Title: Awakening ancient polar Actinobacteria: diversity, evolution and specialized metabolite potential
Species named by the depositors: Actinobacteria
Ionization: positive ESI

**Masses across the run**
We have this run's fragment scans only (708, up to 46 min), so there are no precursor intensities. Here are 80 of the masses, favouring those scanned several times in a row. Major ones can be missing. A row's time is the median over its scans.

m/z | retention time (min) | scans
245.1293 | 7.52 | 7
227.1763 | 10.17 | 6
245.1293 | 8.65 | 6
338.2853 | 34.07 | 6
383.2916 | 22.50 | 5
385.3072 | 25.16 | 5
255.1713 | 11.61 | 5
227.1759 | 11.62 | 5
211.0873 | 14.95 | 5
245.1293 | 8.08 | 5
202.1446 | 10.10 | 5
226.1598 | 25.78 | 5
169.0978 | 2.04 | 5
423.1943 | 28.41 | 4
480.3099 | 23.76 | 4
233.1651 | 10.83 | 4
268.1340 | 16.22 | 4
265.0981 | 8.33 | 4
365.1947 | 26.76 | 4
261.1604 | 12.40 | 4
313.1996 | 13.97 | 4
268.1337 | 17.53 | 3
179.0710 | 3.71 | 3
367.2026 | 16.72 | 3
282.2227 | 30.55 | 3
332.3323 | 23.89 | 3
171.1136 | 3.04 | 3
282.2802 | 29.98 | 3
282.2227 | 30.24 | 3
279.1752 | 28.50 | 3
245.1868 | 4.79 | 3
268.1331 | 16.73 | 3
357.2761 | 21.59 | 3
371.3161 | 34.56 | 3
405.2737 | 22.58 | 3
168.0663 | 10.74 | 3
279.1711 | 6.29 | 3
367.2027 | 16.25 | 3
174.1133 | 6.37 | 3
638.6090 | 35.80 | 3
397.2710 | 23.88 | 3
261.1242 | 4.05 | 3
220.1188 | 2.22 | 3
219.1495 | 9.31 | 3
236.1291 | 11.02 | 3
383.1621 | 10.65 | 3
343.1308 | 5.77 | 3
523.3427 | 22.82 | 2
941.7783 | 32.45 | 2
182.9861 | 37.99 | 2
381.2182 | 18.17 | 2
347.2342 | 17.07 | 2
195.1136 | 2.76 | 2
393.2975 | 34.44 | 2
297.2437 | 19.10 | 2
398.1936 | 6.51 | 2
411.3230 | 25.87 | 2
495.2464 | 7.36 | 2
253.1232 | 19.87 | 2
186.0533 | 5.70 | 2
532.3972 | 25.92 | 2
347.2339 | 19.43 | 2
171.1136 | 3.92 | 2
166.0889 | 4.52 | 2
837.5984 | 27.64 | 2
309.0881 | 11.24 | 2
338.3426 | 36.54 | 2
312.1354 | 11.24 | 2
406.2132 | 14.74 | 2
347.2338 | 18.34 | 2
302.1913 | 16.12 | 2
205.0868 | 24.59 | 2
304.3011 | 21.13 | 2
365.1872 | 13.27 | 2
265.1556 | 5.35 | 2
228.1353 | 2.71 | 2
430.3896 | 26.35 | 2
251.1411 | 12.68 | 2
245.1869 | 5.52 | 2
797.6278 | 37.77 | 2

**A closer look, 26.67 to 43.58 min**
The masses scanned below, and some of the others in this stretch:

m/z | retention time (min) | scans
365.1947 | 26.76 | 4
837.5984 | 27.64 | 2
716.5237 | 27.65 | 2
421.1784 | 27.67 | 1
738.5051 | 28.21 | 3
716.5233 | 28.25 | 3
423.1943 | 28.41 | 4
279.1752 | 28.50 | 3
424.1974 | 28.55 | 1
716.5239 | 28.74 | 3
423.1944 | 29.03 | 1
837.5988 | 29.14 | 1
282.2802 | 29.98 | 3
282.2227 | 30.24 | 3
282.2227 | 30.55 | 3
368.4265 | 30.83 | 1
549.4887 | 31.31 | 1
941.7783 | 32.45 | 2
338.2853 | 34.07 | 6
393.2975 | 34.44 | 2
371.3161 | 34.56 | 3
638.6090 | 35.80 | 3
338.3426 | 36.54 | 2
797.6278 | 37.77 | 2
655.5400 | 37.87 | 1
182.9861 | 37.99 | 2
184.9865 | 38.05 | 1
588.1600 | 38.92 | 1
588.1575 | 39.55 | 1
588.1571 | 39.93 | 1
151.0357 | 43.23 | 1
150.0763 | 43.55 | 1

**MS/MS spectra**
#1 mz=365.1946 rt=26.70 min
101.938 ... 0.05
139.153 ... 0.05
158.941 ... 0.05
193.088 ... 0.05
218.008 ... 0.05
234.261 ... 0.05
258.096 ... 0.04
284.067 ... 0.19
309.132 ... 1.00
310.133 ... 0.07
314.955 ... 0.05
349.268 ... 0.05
Tentative composition C18H30NaO6+. This scan alone may not settle the call.
Candidates for C18H30O6 [M+Na]+, with the chance of each:
tributyl (Z)-prop-1-ene-1,2,3-tricarboxylate, CCCCOC(=O)C=C(CC(=O)OCCCC)C(=O)OCCCC, p=0.08
tris(2-methylpropyl) (E)-prop-1-ene-1,2,3-tricarboxylate, CC(C)COC(=O)C=C(CC(=O)OCC(C)C)C(=O)OCC(C)C, p=0.03
other, p=0.89
Fragment ions:
309.132 = C14H22NaO6+ loss of C4H8

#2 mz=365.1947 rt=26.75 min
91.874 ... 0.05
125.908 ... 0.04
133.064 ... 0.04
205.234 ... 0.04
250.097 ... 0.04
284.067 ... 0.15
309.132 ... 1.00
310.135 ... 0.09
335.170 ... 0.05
Likely formula C18H30O6 ([M+Na]+, ion C18H30NaO6+). This scan alone may not settle the call.
Candidates for C18H30O6 [M+Na]+, with the chance of each:
tributyl (Z)-prop-1-ene-1,2,3-tricarboxylate, CCCCOC(=O)C=C(CC(=O)OCCCC)C(=O)OCCCC, p=0.24
tris(2-methylpropyl) (E)-prop-1-ene-1,2,3-tricarboxylate, CC(C)COC(=O)C=C(CC(=O)OCC(C)C)C(=O)OCC(C)C, p=0.12
other, p=0.64
Fragment ions:
133.064 = C7H10NaO+
309.132 = C14H22NaO6+ loss of C4H8

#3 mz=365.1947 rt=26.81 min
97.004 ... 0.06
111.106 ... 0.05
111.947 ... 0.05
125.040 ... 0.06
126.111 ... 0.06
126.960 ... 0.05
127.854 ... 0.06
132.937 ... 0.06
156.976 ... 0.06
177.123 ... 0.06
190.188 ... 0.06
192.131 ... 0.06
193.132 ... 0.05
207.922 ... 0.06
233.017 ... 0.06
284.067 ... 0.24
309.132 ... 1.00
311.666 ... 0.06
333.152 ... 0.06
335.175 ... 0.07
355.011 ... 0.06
Likely formula C18H30O6 ([M+Na]+, ion C18H30NaO6+). This scan alone may not settle the call.
Candidates for C18H30O6 [M+Na]+, with the chance of each:
tributyl (Z)-prop-1-ene-1,2,3-tricarboxylate, CCCCOC(=O)C=C(CC(=O)OCCCC)C(=O)OCCCC, p=0.26
tris(2-methylpropyl) (E)-prop-1-ene-1,2,3-tricarboxylate, CC(C)COC(=O)C=C(CC(=O)OCC(C)C)C(=O)OCC(C)C, p=0.06
tributyl cyclopropane-1,2,3-tricarboxylate, CCCCOC(=O)C1C(C(=O)OCCCC)C1C(=O)OCCCC, p=0.06
tris(2-methylpropyl) cyclopropane-1,2,3-tricarboxylate, CC(C)COC(=O)C1C(C(=O)OCC(C)C)C1C(=O)OCC(C)C, p=0.03
other, p=0.59
Fragment ions:
309.132 = C14H22NaO6+ loss of C4H8

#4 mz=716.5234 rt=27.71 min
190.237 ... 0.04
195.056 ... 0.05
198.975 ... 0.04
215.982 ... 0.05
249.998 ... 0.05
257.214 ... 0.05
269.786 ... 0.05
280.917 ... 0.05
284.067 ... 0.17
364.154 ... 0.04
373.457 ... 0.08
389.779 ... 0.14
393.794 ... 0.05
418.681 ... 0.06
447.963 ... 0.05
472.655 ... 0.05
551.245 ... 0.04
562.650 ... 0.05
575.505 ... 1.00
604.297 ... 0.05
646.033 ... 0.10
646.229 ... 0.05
phosphatidylethanolamine; PE 34:2; C39H74NO8P; [M+H]+.
Fragment ions:
575.505 = C37H67O4+

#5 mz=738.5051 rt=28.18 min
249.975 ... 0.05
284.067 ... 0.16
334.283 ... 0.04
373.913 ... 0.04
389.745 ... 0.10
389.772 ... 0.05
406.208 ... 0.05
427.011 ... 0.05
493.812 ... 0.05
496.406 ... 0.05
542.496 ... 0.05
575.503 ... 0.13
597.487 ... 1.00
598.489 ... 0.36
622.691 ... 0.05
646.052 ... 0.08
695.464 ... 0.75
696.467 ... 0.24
Likely formula C39H74NO8P ([M+Na]+, ion C39H74NNaO8P+). Likely class: Glycerophospholipids.
Fragment ions:
695.464 = C37H69NaO8P+ loss of C2H5N

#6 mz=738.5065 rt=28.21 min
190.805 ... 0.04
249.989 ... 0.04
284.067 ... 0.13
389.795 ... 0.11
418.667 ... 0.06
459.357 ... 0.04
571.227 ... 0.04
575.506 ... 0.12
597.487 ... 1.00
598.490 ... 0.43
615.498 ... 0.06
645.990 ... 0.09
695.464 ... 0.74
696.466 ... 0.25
Likely formula C39H74NO8P ([M+Na]+, ion C39H74NNaO8P+). Likely class: Glycerophospholipids.
Fragment ions:
459.357 = C24H53NaO4P+
575.506 = C37H67O4+
597.487 = C37H66NaO4+
615.498 = C37H68NaO5+
695.464 = C37H69NaO8P+ loss of C2H5N

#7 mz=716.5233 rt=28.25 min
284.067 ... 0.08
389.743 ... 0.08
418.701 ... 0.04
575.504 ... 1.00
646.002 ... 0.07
PE 34:2, C39H74NO8P, [M+H]+; phosphatidylethanolamine by its class-specific fragments. Only the total of carbons and double bonds is known.
Fragment ions:
575.504 = C37H67O4+

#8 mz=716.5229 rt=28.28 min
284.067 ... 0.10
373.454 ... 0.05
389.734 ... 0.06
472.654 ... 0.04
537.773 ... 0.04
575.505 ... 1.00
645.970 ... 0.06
Fragments are those of a phosphatidylethanolamine. Mass fits PE 34:2, C39H74NO8P, as [M+H]+. Sum composition; the individual chains are not resolved.
Fragment ions:
575.505 = C37H67O4+

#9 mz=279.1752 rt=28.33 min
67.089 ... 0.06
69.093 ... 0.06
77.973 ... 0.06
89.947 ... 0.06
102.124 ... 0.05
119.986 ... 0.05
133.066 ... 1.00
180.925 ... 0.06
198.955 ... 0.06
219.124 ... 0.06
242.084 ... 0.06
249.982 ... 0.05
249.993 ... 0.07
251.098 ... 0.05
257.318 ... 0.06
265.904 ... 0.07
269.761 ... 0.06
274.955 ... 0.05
Tentative composition C20H23O+. This scan alone may not settle the call.
Fragment ions:
133.066 = C9H9O+

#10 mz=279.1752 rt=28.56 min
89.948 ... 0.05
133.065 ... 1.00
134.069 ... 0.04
Tentative composition C20H23O+. This scan alone may not settle the call.
Fragment ions:
133.065 = C9H9O+

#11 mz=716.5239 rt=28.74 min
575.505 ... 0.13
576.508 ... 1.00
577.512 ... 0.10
Tentative composition C39H75NO8P+. This scan alone may not settle the call.

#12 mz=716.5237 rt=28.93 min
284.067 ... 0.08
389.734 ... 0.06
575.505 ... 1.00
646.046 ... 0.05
phosphatidylethanolamine; PE 34:2; C39H74NO8P; [M+H]+.
Fragment ions:
575.505 = C37H67O4+

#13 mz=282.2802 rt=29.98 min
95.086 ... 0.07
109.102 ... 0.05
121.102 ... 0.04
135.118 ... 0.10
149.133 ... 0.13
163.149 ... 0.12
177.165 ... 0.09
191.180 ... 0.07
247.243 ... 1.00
The ion is C18H36NO+. Likely class: Fatty Acyls.
Fragment ions:
95.086 = C7H11+
109.102 = C8H13+
121.102 = C9H13+
135.118 = C10H15+
149.133 = C11H17+
247.243 = C18H31+ loss of H2O + NH3

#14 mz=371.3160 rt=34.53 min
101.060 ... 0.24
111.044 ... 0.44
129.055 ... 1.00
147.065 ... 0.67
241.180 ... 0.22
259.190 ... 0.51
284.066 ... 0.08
C22H42O4, [M+H]+: Di(2-ethylhexyl) adipate or an isomer (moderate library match). C(CCC(=O)OCC(CC)CCCC)CC(=O)OCC(CC)CCCC.
Fragment ions:
101.060 = C5H9O2+
111.044 = C6H7O2+
129.055 = C6H9O3+
147.065 = C6H11O4+
241.180 = C14H25O3+
259.190 = C14H27O4+

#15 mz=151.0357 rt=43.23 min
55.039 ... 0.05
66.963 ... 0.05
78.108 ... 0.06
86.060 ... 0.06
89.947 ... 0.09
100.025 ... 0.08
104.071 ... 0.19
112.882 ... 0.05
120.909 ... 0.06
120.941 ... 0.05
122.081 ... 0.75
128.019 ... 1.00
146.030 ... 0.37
No confident formula. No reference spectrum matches.

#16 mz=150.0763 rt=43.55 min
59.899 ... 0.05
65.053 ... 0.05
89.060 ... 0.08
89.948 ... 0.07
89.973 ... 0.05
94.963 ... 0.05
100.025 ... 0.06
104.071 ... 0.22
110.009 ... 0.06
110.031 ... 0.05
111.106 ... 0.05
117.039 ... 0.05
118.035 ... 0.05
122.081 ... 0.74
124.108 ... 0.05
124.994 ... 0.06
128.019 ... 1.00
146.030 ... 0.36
The ion is C5H12NO4+. Much of the strong signal is not assigned to this ion.

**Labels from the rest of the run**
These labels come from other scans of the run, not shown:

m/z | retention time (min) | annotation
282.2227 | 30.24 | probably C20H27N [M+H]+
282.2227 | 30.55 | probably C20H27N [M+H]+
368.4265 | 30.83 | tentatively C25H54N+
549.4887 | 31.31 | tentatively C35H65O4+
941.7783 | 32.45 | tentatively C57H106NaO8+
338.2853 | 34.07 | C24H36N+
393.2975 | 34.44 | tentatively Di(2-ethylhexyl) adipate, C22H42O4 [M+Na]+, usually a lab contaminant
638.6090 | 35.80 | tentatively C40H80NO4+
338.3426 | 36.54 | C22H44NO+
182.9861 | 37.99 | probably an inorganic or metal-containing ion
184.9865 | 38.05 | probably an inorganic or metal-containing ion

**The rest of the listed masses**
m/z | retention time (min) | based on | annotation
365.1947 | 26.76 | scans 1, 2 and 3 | probably C18H30O6 [M+Na]+
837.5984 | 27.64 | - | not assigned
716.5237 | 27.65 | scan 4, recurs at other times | PE 34:2, C39H74NO8P [M+H]+ (perhaps background, or a peak's tail)
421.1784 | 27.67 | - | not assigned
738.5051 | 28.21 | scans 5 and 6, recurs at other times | probably C39H74NO8P [M+Na]+ (perhaps background, or a peak's tail)
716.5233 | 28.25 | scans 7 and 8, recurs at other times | PE 34:2, C39H74NO8P [M+H]+ (perhaps background, or a peak's tail)
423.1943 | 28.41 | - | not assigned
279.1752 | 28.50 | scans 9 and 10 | tentatively C20H23O+
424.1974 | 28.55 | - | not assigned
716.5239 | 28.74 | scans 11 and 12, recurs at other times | PE 34:2, C39H74NO8P [M+H]+ (perhaps background, or a peak's tail)
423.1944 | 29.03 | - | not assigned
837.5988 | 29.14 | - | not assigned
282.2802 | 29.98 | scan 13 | C18H36NO+
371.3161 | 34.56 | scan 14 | tentatively Di(2-ethylhexyl) adipate or an isomer, C22H42O4 [M+H]+, usually a lab contaminant
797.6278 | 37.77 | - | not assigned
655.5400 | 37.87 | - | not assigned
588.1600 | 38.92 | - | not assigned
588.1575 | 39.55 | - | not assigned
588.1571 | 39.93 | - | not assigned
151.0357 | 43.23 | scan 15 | not assigned
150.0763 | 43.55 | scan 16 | probably C5H12NO4+ (the spectrum may be mixed)